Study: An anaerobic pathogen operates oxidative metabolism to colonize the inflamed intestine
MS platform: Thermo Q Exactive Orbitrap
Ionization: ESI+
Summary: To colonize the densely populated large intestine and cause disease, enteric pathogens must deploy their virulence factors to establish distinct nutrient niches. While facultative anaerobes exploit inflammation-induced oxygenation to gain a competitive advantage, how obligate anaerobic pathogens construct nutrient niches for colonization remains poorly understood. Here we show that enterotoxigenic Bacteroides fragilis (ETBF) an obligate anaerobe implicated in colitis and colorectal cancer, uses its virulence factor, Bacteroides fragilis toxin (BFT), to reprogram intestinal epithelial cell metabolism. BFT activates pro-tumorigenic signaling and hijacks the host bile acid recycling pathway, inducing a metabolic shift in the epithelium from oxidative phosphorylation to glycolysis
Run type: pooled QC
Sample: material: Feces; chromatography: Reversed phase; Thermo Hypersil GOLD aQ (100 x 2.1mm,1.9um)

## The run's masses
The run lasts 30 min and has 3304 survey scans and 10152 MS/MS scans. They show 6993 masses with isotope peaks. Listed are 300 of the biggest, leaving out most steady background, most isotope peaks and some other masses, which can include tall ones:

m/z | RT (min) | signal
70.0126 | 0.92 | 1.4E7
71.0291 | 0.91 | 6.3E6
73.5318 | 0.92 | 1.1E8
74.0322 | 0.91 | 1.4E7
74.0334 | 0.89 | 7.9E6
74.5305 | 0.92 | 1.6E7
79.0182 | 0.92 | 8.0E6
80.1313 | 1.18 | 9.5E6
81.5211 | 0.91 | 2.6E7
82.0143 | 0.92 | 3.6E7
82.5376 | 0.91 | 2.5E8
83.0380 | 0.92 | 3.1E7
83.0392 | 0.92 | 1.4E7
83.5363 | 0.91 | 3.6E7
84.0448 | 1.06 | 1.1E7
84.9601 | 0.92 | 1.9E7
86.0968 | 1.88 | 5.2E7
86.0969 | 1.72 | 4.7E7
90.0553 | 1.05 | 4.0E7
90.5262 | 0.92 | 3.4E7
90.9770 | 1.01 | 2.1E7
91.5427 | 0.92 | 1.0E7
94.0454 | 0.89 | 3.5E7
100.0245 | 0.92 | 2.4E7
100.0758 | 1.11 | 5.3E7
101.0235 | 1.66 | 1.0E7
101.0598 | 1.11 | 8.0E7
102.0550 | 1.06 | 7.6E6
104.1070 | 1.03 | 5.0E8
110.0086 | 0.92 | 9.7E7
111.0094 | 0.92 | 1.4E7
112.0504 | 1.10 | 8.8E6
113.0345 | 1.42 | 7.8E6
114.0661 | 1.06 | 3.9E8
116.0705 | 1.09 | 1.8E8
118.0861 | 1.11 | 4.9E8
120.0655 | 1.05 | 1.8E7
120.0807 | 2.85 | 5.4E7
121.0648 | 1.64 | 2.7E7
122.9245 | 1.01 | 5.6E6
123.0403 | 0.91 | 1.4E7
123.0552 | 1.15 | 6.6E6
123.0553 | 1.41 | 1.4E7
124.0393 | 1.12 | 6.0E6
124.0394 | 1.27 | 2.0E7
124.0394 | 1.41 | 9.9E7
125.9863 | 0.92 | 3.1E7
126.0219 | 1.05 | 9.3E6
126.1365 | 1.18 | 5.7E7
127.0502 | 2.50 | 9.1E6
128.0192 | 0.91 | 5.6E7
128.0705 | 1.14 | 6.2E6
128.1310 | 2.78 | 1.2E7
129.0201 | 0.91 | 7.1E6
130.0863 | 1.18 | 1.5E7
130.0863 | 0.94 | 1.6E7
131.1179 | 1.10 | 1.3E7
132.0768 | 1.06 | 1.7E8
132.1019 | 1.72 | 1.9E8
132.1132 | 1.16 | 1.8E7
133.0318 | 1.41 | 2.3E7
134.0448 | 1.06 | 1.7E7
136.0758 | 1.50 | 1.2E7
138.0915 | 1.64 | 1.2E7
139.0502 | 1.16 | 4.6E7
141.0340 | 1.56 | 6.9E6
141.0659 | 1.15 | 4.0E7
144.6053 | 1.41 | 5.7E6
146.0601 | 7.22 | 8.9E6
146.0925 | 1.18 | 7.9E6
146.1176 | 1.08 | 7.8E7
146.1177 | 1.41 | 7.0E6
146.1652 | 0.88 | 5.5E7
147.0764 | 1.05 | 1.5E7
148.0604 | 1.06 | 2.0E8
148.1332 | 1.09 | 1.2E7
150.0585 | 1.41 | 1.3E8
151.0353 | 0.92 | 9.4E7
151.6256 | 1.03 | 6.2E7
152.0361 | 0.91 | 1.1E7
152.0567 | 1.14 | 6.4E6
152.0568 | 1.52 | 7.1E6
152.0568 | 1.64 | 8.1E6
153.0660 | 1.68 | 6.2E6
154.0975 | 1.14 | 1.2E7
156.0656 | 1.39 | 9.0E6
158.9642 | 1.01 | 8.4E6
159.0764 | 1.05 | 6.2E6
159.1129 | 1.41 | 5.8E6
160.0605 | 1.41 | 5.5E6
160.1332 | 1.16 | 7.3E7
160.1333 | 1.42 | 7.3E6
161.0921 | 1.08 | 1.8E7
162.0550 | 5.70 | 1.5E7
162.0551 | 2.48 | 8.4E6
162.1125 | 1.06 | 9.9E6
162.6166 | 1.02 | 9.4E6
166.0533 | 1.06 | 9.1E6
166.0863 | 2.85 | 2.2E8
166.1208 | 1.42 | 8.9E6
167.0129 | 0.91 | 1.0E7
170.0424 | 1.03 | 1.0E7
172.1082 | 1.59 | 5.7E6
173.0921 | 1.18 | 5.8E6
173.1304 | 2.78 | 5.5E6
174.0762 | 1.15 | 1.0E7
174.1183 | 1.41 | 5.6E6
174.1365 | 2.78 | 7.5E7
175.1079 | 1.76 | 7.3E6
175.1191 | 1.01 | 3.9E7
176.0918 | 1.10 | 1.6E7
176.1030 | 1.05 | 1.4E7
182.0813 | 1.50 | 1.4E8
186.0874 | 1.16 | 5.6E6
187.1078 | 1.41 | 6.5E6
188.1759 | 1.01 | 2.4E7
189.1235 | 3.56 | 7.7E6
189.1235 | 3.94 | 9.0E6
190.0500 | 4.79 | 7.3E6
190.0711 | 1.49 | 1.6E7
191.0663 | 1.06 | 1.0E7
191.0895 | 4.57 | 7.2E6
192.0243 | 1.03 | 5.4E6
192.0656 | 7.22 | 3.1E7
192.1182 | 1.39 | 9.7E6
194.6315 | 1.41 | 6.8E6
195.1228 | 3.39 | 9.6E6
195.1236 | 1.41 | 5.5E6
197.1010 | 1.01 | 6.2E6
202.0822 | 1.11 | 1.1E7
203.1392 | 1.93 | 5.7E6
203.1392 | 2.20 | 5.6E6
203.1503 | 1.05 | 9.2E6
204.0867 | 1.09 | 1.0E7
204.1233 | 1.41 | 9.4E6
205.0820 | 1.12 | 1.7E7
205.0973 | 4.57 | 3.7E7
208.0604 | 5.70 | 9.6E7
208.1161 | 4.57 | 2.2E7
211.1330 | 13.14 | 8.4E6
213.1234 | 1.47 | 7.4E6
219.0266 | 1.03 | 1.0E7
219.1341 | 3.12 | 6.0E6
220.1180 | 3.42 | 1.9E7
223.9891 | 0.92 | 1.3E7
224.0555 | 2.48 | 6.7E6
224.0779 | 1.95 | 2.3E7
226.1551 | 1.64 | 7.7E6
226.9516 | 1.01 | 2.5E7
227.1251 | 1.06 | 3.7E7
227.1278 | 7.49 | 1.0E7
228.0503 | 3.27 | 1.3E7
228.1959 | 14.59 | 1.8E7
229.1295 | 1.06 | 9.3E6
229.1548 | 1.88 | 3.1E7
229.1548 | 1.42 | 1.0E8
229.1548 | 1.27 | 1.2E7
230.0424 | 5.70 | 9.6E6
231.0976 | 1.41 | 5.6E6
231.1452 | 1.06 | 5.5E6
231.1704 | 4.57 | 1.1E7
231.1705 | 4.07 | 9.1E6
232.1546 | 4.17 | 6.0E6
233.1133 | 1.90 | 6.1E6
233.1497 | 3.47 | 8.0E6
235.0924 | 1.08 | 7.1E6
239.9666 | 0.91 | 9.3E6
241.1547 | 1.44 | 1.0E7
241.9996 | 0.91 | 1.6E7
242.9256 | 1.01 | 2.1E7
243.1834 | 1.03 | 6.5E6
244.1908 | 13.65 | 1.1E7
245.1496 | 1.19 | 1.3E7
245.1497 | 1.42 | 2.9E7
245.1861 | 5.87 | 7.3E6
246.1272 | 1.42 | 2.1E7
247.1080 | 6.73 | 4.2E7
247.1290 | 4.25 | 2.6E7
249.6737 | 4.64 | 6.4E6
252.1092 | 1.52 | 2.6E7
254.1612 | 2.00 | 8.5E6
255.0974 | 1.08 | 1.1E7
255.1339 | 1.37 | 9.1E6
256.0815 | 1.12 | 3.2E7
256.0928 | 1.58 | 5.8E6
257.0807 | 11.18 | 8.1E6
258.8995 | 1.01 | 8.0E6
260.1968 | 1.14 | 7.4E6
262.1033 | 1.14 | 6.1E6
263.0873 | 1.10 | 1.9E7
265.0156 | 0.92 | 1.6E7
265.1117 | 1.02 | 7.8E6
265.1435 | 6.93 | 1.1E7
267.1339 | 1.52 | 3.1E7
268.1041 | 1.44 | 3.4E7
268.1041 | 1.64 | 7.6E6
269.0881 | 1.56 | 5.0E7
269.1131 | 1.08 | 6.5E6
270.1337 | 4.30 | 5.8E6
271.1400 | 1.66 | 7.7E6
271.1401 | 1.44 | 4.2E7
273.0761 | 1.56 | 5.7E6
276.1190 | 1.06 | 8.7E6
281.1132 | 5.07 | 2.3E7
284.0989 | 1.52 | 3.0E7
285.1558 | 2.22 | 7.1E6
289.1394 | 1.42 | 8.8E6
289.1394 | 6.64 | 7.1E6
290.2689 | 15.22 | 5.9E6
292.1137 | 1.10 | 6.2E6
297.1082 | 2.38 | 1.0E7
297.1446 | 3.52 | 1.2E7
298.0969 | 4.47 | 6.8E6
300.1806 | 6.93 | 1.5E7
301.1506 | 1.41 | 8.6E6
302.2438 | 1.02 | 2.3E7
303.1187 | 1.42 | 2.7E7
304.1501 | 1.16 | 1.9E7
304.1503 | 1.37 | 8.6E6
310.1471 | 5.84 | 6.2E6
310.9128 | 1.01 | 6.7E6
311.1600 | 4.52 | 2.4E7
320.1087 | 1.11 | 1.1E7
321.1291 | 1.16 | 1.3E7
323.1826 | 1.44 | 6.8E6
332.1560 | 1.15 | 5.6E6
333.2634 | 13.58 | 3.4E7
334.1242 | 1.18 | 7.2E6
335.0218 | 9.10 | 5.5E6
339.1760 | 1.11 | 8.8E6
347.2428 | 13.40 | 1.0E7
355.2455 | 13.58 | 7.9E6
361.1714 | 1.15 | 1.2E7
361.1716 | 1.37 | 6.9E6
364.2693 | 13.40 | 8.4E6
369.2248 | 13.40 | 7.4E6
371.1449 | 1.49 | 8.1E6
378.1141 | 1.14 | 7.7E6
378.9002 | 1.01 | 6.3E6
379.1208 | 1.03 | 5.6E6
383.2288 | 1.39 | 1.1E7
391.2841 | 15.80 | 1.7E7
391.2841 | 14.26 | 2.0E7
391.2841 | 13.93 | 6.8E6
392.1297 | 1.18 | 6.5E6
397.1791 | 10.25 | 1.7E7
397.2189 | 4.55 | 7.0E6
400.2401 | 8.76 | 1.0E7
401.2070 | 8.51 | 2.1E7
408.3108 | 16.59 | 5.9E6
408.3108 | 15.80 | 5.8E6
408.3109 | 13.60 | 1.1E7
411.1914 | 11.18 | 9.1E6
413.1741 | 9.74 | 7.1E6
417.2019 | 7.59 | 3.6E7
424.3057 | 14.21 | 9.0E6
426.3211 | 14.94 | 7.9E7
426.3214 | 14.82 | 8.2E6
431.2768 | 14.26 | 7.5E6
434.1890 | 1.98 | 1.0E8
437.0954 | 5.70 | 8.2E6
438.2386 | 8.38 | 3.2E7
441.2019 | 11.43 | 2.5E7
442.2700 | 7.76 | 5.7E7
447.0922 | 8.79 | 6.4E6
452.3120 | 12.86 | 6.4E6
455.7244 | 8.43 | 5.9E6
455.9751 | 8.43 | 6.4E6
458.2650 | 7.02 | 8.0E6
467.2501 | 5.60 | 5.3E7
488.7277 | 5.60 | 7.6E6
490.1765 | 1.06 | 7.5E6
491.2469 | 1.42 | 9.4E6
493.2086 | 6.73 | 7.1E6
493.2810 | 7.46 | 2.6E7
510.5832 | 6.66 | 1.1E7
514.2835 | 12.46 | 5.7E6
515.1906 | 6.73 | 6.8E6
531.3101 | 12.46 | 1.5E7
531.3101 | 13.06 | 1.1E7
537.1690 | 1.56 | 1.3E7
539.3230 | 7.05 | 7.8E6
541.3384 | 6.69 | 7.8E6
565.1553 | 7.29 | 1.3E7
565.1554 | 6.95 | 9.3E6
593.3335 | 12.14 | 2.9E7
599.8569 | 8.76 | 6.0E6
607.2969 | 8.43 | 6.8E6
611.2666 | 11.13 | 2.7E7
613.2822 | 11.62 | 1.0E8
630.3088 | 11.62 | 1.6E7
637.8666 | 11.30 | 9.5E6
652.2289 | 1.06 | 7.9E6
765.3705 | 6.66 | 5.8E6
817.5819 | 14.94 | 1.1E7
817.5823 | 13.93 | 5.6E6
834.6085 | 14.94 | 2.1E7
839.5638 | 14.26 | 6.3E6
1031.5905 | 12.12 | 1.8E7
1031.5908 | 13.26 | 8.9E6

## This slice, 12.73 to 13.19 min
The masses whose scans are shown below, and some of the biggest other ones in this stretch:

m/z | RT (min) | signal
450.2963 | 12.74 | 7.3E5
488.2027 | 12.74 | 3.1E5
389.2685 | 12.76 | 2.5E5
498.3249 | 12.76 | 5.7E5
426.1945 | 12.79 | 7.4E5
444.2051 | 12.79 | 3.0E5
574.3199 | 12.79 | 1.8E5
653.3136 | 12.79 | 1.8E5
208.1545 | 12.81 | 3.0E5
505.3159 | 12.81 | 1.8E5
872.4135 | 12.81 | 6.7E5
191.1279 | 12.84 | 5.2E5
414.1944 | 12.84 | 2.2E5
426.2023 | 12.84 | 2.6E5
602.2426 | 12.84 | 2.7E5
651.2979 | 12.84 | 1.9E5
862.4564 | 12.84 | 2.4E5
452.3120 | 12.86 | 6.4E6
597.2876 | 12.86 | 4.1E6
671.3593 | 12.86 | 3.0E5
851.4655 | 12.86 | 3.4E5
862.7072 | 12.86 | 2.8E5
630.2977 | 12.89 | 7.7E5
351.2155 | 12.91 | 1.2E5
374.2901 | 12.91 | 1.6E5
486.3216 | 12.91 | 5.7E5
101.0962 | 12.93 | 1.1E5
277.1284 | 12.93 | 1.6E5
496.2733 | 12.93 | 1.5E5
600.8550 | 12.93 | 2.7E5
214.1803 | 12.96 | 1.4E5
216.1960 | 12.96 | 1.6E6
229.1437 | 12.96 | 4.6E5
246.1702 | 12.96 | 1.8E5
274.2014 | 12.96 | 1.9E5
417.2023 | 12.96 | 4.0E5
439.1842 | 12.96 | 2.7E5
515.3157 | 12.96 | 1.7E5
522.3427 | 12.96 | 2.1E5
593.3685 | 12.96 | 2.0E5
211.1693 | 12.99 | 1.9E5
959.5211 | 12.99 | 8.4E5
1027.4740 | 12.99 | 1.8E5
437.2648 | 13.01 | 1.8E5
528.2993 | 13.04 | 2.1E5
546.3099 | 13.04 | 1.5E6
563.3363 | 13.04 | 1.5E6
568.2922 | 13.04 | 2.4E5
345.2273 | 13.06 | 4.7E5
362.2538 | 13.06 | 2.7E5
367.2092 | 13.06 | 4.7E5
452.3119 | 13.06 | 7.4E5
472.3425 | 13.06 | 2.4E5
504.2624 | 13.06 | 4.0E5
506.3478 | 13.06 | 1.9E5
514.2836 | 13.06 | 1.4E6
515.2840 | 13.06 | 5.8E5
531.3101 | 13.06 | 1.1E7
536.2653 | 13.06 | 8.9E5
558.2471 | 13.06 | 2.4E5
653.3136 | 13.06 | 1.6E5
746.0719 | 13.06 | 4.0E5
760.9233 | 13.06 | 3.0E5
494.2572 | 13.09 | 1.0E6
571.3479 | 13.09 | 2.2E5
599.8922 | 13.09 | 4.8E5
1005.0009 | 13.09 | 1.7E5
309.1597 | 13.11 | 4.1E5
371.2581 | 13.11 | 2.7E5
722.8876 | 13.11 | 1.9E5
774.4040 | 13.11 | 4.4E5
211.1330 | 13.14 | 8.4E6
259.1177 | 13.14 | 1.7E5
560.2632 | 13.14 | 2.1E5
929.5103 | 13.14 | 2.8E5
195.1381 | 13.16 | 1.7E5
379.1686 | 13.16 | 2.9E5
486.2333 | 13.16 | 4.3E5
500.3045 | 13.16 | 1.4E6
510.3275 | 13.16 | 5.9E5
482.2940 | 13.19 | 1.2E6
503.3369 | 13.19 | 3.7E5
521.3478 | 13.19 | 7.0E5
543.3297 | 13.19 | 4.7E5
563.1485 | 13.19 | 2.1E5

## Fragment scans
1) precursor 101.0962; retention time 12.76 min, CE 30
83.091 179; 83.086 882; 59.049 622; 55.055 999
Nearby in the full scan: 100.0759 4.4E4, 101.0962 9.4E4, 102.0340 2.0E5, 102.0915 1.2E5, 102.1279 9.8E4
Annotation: C6H13O+; most likely C6H12O as [M+H]+. No structure assigned. Confidence 0.72.
Peak formulas, by exact mass: 55.055 C4H7+ loss of C2H6O | 59.049 C3H7O+ loss of C3H6 | 83.086 C6H11+ loss of H2O

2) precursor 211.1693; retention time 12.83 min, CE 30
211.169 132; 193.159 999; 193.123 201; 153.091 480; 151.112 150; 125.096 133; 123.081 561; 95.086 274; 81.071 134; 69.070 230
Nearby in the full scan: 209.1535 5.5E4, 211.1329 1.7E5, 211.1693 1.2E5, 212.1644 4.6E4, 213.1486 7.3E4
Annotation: Composition C13H23O2+; not identified further. Confidence 1.00.
Peak formulas, by exact mass: 69.070 C5H9+ | 81.071 C6H9+ | 95.086 C7H11+ | 123.081 C8H11O+ loss of C5H12O | 125.096 C8H13O+ loss of C5H10O | 151.112 C10H15O+ loss of C3H8O | 153.091 C9H13O2+ loss of C4H10 | 193.159 C13H21O+ loss of H2O | 211.169 precursor

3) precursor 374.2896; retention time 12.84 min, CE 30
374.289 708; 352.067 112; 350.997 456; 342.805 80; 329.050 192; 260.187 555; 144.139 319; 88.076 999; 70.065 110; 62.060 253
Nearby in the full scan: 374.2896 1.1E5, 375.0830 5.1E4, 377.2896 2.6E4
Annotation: C20H40NO5+; most likely C20H39NO5 as [M+H]+. No structure assigned. A better scan would help confirm this. Confidence 0.79.
Peak formulas, by exact mass: 62.060 C2H8NO+ | 70.065 C4H8N+ | 88.076 C4H10NO+ | 144.139 C8H18NO+ | 374.289 precursor

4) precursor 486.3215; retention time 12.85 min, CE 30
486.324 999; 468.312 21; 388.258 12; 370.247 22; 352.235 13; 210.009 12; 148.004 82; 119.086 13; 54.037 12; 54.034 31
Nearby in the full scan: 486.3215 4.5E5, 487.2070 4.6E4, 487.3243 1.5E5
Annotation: Ion formula probably C29H44NO5+. Confidence 0.82.
Peak formulas, by exact mass: 54.034 C3H4N+ | 119.086 C9H11+ | 468.312 C29H42NO4+ loss of H2O | 486.324 precursor

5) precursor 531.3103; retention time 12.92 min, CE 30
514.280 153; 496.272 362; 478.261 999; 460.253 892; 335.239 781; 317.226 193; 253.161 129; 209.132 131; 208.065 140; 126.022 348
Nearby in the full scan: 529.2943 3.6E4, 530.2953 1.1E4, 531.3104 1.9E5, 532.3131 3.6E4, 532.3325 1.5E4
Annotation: C26H47N2O7S+; most likely C26H43NO7S as [M+NH4]+. No structure assigned. Confidence 0.97. Class: Steroids and steroid derivatives.
Peak formulas, by exact mass: 126.022 C2H8NO3S+ | 208.065 C7H14NO4S+ | 460.253 C26H38NO4S+ | 478.261 C26H40NO5S+ loss of 2 H2O + NH3 | 496.272 C26H42NO6S+ loss of H2O + NH3

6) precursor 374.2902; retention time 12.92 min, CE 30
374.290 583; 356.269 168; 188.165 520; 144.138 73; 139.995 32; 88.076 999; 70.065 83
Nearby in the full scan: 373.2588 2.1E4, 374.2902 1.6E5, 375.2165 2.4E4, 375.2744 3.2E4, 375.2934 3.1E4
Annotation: Ion formula probably C20H40NO5+. Confidence 0.85.
Peak formulas, by exact mass: 70.065 C4H8N+ | 88.076 C4H10NO+ | 144.138 C8H18NO+ | 188.165 C10H22NO2+ | 374.290 precursor

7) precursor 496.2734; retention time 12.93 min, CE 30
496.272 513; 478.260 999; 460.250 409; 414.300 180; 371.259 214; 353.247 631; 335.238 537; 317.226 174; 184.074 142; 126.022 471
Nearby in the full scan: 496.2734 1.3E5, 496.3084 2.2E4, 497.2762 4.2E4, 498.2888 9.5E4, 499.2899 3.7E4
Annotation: Composition C26H42NO6S+; not identified further. Confidence 1.00. Class: Steroids and steroid derivatives.
Peak formulas, by exact mass: 126.022 C2H8NO3S+ | 317.226 C24H29+ | 335.238 C24H31O+ | 353.247 C24H33O2+ | 371.259 C24H35O3+ | 414.300 C26H40NO3+ loss of H2O3S | 496.272 precursor

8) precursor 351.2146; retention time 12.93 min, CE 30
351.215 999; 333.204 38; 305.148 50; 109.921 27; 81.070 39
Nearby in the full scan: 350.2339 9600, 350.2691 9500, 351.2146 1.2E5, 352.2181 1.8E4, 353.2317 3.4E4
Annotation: Composition C18H32NaO5+; not identified further. This ion alone may not settle the call.

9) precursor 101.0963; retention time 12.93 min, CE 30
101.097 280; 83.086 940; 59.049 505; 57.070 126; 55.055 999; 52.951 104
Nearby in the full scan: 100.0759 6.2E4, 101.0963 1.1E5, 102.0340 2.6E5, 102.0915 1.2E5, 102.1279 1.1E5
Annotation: C6H13O+; most likely C6H12O as [M+H]+. No structure assigned. Confidence 0.73.
Peak formulas, by exact mass: 55.055 C4H7+ loss of C2H6O | 57.070 C4H9+ loss of C2H4O | 59.049 C3H7O+ loss of C3H6 | 83.086 C6H11+ loss of H2O | 101.097 precursor

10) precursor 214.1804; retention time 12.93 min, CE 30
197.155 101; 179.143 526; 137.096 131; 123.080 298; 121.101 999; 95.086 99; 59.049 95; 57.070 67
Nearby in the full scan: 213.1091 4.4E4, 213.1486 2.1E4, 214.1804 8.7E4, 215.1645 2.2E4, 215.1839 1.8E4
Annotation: Composition C12H24NO2+; not identified further. Confidence 1.00.
Peak formulas, by exact mass: 57.070 C4H9+ | 59.049 C3H7O+ | 95.086 C7H11+ | 121.101 C9H13+ | 137.096 C9H13O+ | 179.143 C12H19O+ loss of H2O + NH3

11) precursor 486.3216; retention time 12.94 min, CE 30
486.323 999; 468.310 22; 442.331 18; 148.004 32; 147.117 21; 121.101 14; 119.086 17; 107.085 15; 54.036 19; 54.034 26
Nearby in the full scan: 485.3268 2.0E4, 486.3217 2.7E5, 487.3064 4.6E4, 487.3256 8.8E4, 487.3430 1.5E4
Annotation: Ion formula probably C29H44NO5+. Confidence 0.86.
Ranked candidates for C29H43NO5 [M+H]+: CC12CCC3C(CCC4(O)CC(O)CCC34C=NC3CCCCC3)C1(O)CCC2C1=CC(=O)OC1: 0.16 | CC(C)C(N)C(=O)OC1CC(O)C2(C)C(CCC3C4CCC(c5ccc(=O)oc5)C4(C)CCC32)C1: 0.14 | CC(C)C(N)(C(=O)OO)C1CCC2(C)C(CCC3C2CCC2(C)C(c4ccc(=O)oc4)CCC32)C1: 0.07 | other: 0.63
Peak formulas, by exact mass: 54.034 C3H4N+ | 107.085 C8H11+ | 119.086 C9H11+ | 121.101 C9H13+ | 147.117 C11H15+ | 442.331 C28H44NO3+ loss of CO2 | 468.310 C29H42NO4+ loss of H2O | 486.323 precursor

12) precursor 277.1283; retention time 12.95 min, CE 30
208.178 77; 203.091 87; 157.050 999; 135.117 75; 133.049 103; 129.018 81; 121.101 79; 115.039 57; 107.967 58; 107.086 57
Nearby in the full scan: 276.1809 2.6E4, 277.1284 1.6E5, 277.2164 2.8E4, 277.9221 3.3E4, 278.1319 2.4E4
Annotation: [M+H]+ of C12H20O7, probably Triethyl citrate, CCOC(=O)CC(O)(CC(=O)OCC)C(=O)OCC. Confidence 0.89. Class: Carboxylic acids and derivatives.
Ranked candidates for C12H20O7 [M+H]+: Triethyl citrate, CCOC(=O)CC(O)(CC(=O)OCC)C(=O)OCC: 0.89 | other: 0.11
Peak formulas, by exact mass: 107.086 C8H11+ | 115.039 C5H7O3+ | 121.101 C9H13+ | 129.018 C5H5O4+ | 133.049 C5H9O4+ | 135.117 C10H15+ | 157.050 C7H9O4+ | 203.091 C9H15O5+ loss of C3H6O2

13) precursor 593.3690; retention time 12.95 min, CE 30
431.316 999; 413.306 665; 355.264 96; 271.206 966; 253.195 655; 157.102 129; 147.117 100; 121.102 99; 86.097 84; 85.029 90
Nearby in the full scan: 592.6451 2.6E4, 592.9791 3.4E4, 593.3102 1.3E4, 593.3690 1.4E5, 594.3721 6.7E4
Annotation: Composition C33H53O9+; not identified further. Confidence 1.00. Class: Steroids and steroid derivatives.
Peak formulas, by exact mass: 85.029 C4H5O2+ | 121.102 C9H13+ | 147.117 C11H15+ | 157.102 C12H13+ | 253.195 C19H25+ | 271.206 C19H27O+ | 355.264 C24H35O2+ | 413.306 C27H41O3+ | 431.316 C27H43O4+

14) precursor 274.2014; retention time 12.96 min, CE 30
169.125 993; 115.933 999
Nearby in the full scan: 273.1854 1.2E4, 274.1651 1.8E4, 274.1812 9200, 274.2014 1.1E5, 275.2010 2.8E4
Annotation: Ion formula probably C14H28NO4+. This ion alone may not settle the call.

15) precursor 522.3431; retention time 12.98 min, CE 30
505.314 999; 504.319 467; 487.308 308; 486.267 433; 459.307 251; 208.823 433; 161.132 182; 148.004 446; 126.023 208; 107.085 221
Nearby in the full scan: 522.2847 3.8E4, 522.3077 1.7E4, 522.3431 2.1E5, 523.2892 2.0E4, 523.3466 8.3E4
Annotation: Ion formula probably C29H48NO7+. A better scan would help confirm this.

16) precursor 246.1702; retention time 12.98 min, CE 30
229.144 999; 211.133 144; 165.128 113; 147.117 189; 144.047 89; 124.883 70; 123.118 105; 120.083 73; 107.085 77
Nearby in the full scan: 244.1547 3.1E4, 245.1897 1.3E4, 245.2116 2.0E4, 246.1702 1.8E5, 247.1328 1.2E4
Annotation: Tentatively the lipid FA 12:2;O2 (C12H20O4, [M+NH4]+). Confidence 0.69.
Peak formulas, by exact mass: 107.085 C8H11+ | 147.117 C11H15+ | 165.128 C11H17O+ | 211.133 C12H19O3+ loss of H2O + NH3 | 229.144 C12H21O4+ loss of NH3

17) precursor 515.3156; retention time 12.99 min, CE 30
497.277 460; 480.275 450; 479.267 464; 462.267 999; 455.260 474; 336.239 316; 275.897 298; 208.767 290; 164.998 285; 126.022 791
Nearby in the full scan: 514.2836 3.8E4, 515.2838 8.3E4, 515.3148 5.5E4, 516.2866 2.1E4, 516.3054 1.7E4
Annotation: Ion formula probably C26H47N2O6S+. This ion alone may not settle the call. The spectrum may be mixed.

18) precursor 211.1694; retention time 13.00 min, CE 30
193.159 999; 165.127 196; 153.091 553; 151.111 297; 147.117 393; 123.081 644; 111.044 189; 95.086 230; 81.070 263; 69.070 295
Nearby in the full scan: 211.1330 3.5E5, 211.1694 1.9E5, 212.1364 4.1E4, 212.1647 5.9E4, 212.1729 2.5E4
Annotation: Composition C13H23O2+; not identified further. Confidence 1.00.
Peak formulas, by exact mass: 69.070 C5H9+ | 81.070 C6H9+ | 95.086 C7H11+ | 111.044 C6H7O2+ | 123.081 C8H11O+ loss of C5H12O | 147.117 C11H15+ | 151.111 C10H15O+ loss of C3H8O | 153.091 C9H13O2+ loss of C4H10 | 165.127 C11H17O+ loss of C2H6O | 193.159 C13H21O+ loss of H2O

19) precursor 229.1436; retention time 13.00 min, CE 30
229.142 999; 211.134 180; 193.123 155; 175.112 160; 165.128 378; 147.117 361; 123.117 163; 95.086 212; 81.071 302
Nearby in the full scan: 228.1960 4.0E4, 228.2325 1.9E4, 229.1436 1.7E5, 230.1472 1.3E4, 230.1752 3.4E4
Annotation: Composition C12H21O4+; not identified further. Confidence 1.00.
Peak formulas, by exact mass: 81.071 C6H9+ | 95.086 C7H11+ | 123.117 C9H15+ | 147.117 C11H15+ | 165.128 C11H17O+ loss of CH2O2 + H2O | 175.112 C12H15O+ loss of 3 H2O | 193.123 C12H17O2+ loss of 2 H2O | 229.142 precursor

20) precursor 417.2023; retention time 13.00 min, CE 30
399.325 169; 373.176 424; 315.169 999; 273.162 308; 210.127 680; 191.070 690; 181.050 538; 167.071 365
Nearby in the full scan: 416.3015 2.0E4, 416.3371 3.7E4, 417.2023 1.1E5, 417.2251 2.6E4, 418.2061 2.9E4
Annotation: Ion formula probably C22H29N2O6+. A better scan would help confirm this.

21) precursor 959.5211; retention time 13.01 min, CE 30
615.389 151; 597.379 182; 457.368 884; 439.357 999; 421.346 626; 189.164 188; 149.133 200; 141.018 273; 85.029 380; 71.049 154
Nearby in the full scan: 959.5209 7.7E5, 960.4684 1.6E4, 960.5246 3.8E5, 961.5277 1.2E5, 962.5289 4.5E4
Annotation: C48H79O19+; most likely C48H78O19 as [M+H]+. No structure assigned. Confidence 0.99.
Ranked candidates for C48H78O19 [M+H]+: CC1OC(OC2C(OC3C(OC4CCC5(C)C(CCC6(C)C5CC=C5C7CC(C)(CO)CC(O)C7(C)CCC56C)C4(C)CO)OC(C(=O)O)C(O)C3O)OC(CO)C(O)C2O)C(O)C(O)C1O: 0.20 | soyasaponin A3, CC1OC(OC2C(OC3C(OC4CCC5(C)C(CCC6(C)C5CC=C5C7CC(C)(C)C(O)C(O)C7(C)CCC56C)C4(C)CO)OC(C(=O)O)C(O)C3O)OC(CO)C(O)C2O)C(O)C(O)C1O: 0.10 | other: 0.70
Peak formulas, by exact mass: 71.049 C4H7O+ | 85.029 C4H5O2+ | 141.018 C6H5O4+ | 149.133 C11H17+ | 189.164 C14H21+ | 421.346 C30H45O+ | 439.357 C30H47O2+ | 457.368 C30H49O3+ | 597.379 C36H53O7+ | 615.389 C36H55O8+

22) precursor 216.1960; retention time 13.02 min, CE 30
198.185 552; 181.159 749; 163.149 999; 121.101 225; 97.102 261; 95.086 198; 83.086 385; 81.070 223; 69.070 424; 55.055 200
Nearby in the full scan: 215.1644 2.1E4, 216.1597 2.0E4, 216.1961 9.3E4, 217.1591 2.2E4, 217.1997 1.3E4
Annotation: Composition C12H26NO2+; not identified further. Confidence 1.00.
Ranked candidates for C12H25NO2 [M+H]+: 12-hydroxydodecanamide, NC(=O)CCCCCCCCCCCO: 0.15 | 3-hydroxydodecanamide, CCCCCCCCCC(O)CC(N)=O: 0.07 | other: 0.78
Peak formulas, by exact mass: 55.055 C4H7+ | 69.070 C5H9+ | 81.070 C6H9+ | 83.086 C6H11+ | 95.086 C7H11+ | 97.102 C7H13+ | 121.101 C9H13+ | 163.149 C12H19+ loss of 2 H2O + NH3 | 181.159 C12H21O+ loss of H2O + NH3 | 198.185 C12H24NO+ loss of H2O

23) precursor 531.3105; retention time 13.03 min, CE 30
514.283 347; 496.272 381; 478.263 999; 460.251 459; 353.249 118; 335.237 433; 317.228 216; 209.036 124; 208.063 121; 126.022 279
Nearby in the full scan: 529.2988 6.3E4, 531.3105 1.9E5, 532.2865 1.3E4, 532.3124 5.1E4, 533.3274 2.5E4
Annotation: C26H47N2O7S+; most likely C26H43NO7S as [M+NH4]+. No structure assigned. Confidence 0.97. Class: Steroids and steroid derivatives.
Peak formulas, by exact mass: 126.022 C2H8NO3S+ | 208.063 C7H14NO4S+ | 353.249 C24H33O2+ | 460.251 C26H38NO4S+ | 478.263 C26H40NO5S+ loss of 2 H2O + NH3 | 496.272 C26H42NO6S+ loss of H2O + NH3 | 514.283 C26H44NO7S+ loss of NH3

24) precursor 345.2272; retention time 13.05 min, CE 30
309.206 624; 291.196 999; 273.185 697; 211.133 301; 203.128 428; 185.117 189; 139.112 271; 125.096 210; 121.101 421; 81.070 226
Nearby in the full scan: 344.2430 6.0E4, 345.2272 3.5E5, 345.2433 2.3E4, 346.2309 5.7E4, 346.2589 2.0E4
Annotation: C18H33O6+; most likely C18H32O6 as [M+H]+. No structure assigned. Confidence 0.97.
Ranked candidates for C18H32O6 [M+H]+: delta14-9-PhytoF, CCC(O)C=CC(O)C1CC(O)C(CCCCCCCC(=O)O)O1: 0.11 | FA 18:2+4O, CCC(O)C1CC(O)C(C=CC(O)CCCCCCCC(=O)O)O1: 0.08 | delta10-13-PhytoF, CCC1OC(C(O)C=CC(O)CCCCCCCC(=O)O)CC1O: 0.06 | delta14-10-PhytoF, CCC(O)C=CC1OC(C(O)CCCCCCCC(=O)O)CC1O: 0.04 | other: 0.71
Peak formulas, by exact mass: 81.070 C6H9+ | 121.101 C9H13+ | 125.096 C8H13O+ | 139.112 C9H15O+ | 185.117 C10H17O3+ | 203.128 C10H19O4+ | 211.133 C12H19O3+ | 273.185 C18H25O2+ | 291.196 C18H27O3+ loss of 3 H2O | 309.206 C18H29O4+ loss of 2 H2O

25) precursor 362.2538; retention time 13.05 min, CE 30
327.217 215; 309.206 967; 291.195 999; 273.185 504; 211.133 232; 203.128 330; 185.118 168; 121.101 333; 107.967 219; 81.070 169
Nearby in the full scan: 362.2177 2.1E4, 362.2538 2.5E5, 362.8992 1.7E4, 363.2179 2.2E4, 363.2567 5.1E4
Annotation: Comes out with scan 24, and together they fit one molecule, C18H32O6, as [M+H]+ there and [M+NH4]+ here. That would make the ion C18H36NO6+.
Peak formulas, by exact mass: 81.070 C6H9+ | 121.101 C9H13+ | 185.118 C10H17O3+ | 203.128 C10H19O4+ | 273.185 C18H25O2+ | 291.195 C18H27O3+ | 309.206 C18H29O4+ loss of 2 H2O + NH3 | 327.217 C18H31O5+ loss of H2O + NH3

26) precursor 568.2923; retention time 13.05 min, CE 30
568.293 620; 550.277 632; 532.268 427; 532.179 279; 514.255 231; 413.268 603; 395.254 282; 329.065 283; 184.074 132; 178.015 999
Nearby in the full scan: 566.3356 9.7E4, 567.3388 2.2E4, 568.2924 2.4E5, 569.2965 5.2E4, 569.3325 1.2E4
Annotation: Composition C27H47NNaO8S+; not identified further. This ion alone may not settle the call.

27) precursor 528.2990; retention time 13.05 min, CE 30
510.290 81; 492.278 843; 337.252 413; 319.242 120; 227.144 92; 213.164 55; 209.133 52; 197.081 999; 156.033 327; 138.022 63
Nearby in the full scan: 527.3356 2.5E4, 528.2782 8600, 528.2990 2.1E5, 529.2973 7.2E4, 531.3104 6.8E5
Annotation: C27H46NO7S+; most likely C27H45NO7S as [M+H]+. No structure assigned. Confidence 0.71. Class: Steroids and steroid derivatives.
Ranked candidates for C27H45NO7S [M+H]+: CC(CCC(=O)N1CC(S(=O)(=O)O)C1)C1CCC2C3C(O)CC4CC(O)CCC4(C)C3CC(O)C12C: 0.34 | other: 0.66
Peak formulas, by exact mass: 138.022 C3H8NO3S+ | 156.033 C3H10NO4S+ | 197.081 C10H13O4+ | 209.133 C16H17+ | 213.164 C16H21+ | 227.144 C16H19O+ | 319.242 C24H31+ | 337.252 C24H33O+ | 492.278 C27H42NO5S+ loss of 2 H2O | 510.290 C27H44NO6S+ loss of H2O

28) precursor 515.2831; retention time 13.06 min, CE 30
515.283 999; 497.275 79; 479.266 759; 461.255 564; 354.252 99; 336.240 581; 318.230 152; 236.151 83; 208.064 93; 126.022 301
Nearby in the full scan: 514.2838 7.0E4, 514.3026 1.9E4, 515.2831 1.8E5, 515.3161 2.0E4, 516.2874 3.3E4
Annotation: Composition C24H44NaO10+; not identified further. This ion alone may not settle the call.

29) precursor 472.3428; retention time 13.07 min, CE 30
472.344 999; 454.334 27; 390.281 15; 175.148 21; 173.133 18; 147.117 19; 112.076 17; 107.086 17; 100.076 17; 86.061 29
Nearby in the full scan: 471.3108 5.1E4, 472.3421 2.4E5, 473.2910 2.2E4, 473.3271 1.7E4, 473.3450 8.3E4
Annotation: Ion formula probably C29H46NO4+. Confidence 0.82.
Peak formulas, by exact mass: 86.061 C4H8NO+ | 100.076 C5H10NO+ | 107.086 C8H11+ | 112.076 C6H10NO+ | 147.117 C11H15+ | 173.133 C13H17+ | 175.148 C13H19+ | 472.344 precursor

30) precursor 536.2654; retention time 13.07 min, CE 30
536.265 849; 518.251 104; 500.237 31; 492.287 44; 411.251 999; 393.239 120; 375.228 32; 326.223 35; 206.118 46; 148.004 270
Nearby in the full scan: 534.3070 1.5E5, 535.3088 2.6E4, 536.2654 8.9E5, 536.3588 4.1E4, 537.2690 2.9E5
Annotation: Elutes with scan 5, and the two masses fit one molecule, C26H43NO7S, as [M+NH4]+ there and [M+Na]+ here. Level 2: C26H43NO7S | [M+Na]+ | CC(CCC(=O)NCCS(=O)(=O)O)C1CCC2C3C(O)CC4CC(=O)CCC4(C)C3CC(O)C12C No standard was run, so an isomer is possible.
Peak formulas, by exact mass: 411.251 C24H36NaO4+ | 536.265 precursor

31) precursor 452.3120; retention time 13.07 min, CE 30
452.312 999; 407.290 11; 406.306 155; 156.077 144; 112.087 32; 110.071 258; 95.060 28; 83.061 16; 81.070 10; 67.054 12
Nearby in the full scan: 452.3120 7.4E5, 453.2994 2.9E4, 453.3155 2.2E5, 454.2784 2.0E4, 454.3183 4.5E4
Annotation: C24H42N3O5+; most likely C24H41N3O5 as [M+H]+. No structure assigned. Confidence 0.94. Class: Carboxylic acids and derivatives.
Ranked candidates for C24H41N3O5 [M+H]+: O=C(O)CCCCCCCCCCCCCCCCC(=O)NC(Cc1cnc[nH]1)C(=O)O (in silico): 0.12 | O=C(CCCCCCCC1OC1CCCCCCCCO)NC(Cc1cnc[nH]1)C(=O)O (in silico): 0.04 | other: 0.84
Peak formulas, by exact mass: 67.054 C5H7+ | 83.061 C4H7N2+ | 95.060 C5H7N2+ | 110.071 C5H8N3+ | 112.087 C5H10N3+ | 156.077 C6H10N3O2+ | 406.306 C23H40N3O3+ loss of CH2O2 | 407.290 C23H39N2O4+ loss of CH3NO | 452.312 precursor

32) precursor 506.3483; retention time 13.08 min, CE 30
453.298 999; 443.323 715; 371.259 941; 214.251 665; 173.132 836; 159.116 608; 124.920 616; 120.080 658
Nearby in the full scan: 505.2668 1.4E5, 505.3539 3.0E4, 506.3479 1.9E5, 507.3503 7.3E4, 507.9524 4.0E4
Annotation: Ion formula probably C29H48NO6+.

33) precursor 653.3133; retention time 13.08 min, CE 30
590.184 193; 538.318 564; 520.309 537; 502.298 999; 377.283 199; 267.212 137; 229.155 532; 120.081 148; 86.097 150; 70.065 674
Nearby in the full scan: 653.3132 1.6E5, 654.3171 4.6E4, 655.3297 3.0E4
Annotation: Fragments with one fitting formula: 120.081 C8H10N+, 86.097 C5H12N+, 70.065 C4H8N+. Possible markers: 70.065 (proline immonium). No formula scored well. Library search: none.

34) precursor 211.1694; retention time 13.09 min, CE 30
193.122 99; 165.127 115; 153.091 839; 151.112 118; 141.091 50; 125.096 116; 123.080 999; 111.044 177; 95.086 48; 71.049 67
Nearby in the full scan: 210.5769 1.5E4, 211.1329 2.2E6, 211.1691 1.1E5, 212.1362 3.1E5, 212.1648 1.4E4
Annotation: Composition C13H23O2+; not identified further. Confidence 1.00.
Peak formulas, by exact mass: 71.049 C4H7O+ | 95.086 C7H11+ | 111.044 C6H7O2+ | 123.080 C8H11O+ loss of C5H12O | 125.096 C8H13O+ loss of C5H10O | 141.091 C8H13O2+ loss of C5H10 | 151.112 C10H15O+ loss of C3H8O | 153.091 C9H13O2+ loss of C4H10 | 165.127 C11H17O+ loss of C2H6O

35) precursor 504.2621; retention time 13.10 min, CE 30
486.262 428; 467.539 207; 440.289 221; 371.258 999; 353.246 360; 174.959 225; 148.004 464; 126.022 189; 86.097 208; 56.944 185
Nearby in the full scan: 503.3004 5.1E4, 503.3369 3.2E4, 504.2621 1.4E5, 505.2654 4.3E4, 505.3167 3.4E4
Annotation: Ion formula probably C24H42NO8S+. A better scan would help confirm this.

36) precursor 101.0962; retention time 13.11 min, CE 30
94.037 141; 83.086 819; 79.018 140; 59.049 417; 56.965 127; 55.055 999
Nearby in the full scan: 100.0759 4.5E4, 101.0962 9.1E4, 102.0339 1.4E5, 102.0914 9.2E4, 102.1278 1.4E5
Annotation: C6H13O+; most likely C6H12O as [M+H]+. No structure assigned. Confidence 0.87.
Ranked candidates for C6H12O [M+H]+: Ethyl isopropyl ketone, CCC(=O)C(C)C: 0.12 | Methyl isobutyl ketone, CC(=O)CC(C)C: 0.03 | other: 0.85
Peak formulas, by exact mass: 55.055 C4H7+ loss of C2H6O | 59.049 C3H7O+ loss of C3H6 | 83.086 C6H11+ loss of H2O

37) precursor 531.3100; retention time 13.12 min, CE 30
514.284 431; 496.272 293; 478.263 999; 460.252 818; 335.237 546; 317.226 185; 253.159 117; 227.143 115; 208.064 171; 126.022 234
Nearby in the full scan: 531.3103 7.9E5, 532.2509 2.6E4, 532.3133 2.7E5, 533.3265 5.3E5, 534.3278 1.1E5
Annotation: Comes out with scan 30, and together they fit one molecule, C26H43NO7S, as [M+Na]+ there and [M+NH4]+ here. The ion is then C26H47N2O7S+.
Peak formulas, by exact mass: 126.022 C2H8NO3S+ | 208.064 C7H14NO4S+ | 227.143 C16H19O+ | 460.252 C26H38NO4S+ | 478.263 C26H40NO5S+ loss of 2 H2O + NH3 | 496.272 C26H42NO6S+ loss of H2O + NH3 | 514.284 C26H44NO7S+ loss of NH3

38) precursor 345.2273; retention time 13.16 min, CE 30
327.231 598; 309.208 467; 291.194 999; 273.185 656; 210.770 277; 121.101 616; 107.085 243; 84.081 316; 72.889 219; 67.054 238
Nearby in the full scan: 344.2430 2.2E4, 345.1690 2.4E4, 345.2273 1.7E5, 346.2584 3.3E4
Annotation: Fragments with one fitting formula: 121.101 C9H13+, 107.085 C8H11+, 84.081 C5H10N+, 67.054 C5H7+. Possible markers: 84.081 (lysine or pipecolate immonium). No formula scored well. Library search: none.

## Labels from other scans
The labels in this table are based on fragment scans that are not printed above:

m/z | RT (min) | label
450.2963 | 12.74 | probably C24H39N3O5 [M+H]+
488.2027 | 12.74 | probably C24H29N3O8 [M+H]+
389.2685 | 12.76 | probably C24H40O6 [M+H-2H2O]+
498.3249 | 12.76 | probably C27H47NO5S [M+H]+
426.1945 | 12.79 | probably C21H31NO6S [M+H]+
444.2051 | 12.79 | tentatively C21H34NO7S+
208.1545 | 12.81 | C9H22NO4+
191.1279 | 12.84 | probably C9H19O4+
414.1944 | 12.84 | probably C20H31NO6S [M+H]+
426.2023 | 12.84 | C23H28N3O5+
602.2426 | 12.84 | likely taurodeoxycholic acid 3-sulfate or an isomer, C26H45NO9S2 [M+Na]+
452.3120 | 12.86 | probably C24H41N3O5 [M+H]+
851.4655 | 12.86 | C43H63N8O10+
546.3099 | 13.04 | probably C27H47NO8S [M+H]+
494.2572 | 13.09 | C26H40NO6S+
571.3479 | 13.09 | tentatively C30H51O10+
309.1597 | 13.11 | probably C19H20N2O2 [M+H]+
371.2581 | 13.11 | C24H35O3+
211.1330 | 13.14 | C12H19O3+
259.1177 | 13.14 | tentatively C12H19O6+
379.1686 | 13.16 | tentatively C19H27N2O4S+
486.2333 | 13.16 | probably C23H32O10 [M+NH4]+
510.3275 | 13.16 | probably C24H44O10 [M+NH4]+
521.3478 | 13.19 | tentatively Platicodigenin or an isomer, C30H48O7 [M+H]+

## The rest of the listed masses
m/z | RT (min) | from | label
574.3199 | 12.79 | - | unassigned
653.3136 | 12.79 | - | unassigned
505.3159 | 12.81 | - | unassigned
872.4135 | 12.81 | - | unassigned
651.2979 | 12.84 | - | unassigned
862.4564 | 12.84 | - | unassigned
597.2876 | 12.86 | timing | probably [M+NH4]+ of the molecule that gives 602.2426 (likely taurodeoxycholic acid 3-sulfate or an isomer)
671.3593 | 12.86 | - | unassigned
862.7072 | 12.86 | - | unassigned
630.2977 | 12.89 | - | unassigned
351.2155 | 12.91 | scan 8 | probably C18H32NaO5+
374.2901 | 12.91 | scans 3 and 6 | probably C20H39NO5 [M+H]+
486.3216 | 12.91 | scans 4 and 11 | tentatively C29H44NO5+
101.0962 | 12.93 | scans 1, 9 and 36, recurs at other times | probably C6H12O [M+H]+ (perhaps background, or a peak's tail)
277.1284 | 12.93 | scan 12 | likely Triethyl citrate, C12H20O7 [M+H]+, usually a lab contaminant
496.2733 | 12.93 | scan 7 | C26H42NO6S+
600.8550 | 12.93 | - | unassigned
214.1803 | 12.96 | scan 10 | C12H24NO2+
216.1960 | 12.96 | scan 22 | C12H26NO2+
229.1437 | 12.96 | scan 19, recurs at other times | C12H21O4+ (perhaps background, or a peak's tail)
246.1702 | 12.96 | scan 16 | tentatively FA 12:2;O2, C12H20O4 [M+NH4]+
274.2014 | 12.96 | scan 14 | tentatively C14H28NO4+
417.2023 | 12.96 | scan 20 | tentatively C22H29N2O6+
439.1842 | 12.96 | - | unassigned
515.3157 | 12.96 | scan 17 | tentatively C26H47N2O6S+ (the spectrum may be mixed)
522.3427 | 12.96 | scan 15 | tentatively C29H48NO7+
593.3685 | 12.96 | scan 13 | C33H53O9+
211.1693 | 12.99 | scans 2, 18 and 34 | C13H23O2+
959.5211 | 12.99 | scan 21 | probably C48H78O19 [M+H]+
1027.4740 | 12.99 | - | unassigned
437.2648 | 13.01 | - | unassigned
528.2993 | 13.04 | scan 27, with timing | probably [M+H-H2O]+ of the molecule that gives 546.3099 (C27H47NO8S)
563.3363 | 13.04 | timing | probably [M+NH4]+ of the molecule that gives 546.3099 (C27H47NO8S)
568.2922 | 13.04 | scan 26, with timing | probably [M+Na]+ of the molecule that gives 546.3099 (C27H47NO8S)
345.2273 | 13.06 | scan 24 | probably C18H32O6 [M+H]+
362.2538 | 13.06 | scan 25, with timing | probably [M+NH4]+ of the molecule that gives 345.2273 (C18H32O6)
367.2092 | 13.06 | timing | probably [M+Na]+ of the molecule that gives 345.2273 (C18H32O6)
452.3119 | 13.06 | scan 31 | probably C24H41N3O5 [M+H]+
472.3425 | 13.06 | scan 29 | tentatively C29H46NO4+
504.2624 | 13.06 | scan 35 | tentatively C24H42NO8S+
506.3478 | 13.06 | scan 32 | tentatively C29H48NO6+
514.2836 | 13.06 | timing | probably [M+H]+ of the molecule that gives 536.2653 (C26H43NO7S)
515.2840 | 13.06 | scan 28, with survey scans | probably an isotope peak of 514.2836, and not the ion that its scan alone suggests
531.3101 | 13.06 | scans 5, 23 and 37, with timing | probably [M+NH4]+ of the molecule that gives 536.2653 (C26H43NO7S)
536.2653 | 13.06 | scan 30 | putatively CC(CCC(=O)NCCS(=O)(=O)O)C1CCC2C3C(O)CC4CC(=O)CCC4(C)C3CC(O)C12C, C26H43NO7S [M+Na]+
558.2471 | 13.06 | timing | probably [M+2Na-H]+ of the molecule that gives 536.2653 (C26H43NO7S)
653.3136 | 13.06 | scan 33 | unassigned
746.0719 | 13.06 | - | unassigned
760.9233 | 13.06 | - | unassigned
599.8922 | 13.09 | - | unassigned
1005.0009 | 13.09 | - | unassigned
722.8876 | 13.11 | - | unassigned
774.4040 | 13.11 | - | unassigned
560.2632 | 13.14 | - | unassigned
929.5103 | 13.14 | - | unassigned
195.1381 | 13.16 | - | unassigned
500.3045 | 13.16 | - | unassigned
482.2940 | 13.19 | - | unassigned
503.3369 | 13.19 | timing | probably [M+H-H2O]+ of the molecule that gives 521.3478 (tentatively Platicodigenin or an isomer)
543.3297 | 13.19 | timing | probably [M+Na]+ of the molecule that gives 521.3478 (tentatively Platicodigenin or an isomer)
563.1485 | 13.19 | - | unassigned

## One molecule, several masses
- At 12.84 min, 2 masses probably come from one molecule, likely taurodeoxycholic acid 3-sulfate or an isomer (C26H45NO9S2): 602.2426 [M+Na]+ and 597.2876 [M+NH4]+.
- At 13.04 min, 4 masses probably come from one molecule, C27H47NO8S: 546.3099 [M+H]+, 568.2922 [M+Na]+, 563.3363 [M+NH4]+ and 528.2993 [M+H-H2O]+.
- At 13.06 min, 4 masses probably come from one molecule, putatively CC(CCC(=O)NCCS(=O)(=O)O)C1CCC2C3C(O)CC4CC(=O)CCC4(C)C3CC(O)C12C (C26H43NO7S): 536.2653 [M+Na]+, 514.2836 [M+H]+, 531.3101 [M+NH4]+ and 558.2471 [M+2Na-H]+.
- At 13.06 min, 3 masses probably come from one molecule, C18H32O6: 345.2273 [M+H]+, 367.2092 [M+Na]+ and 362.2538 [M+NH4]+.
- At 13.19 min, 3 masses probably come from one molecule, tentatively Platicodigenin or an isomer (C30H48O7): 521.3478 [M+H]+, 543.3297 [M+Na]+ and 503.3369 [M+H-H2O]+.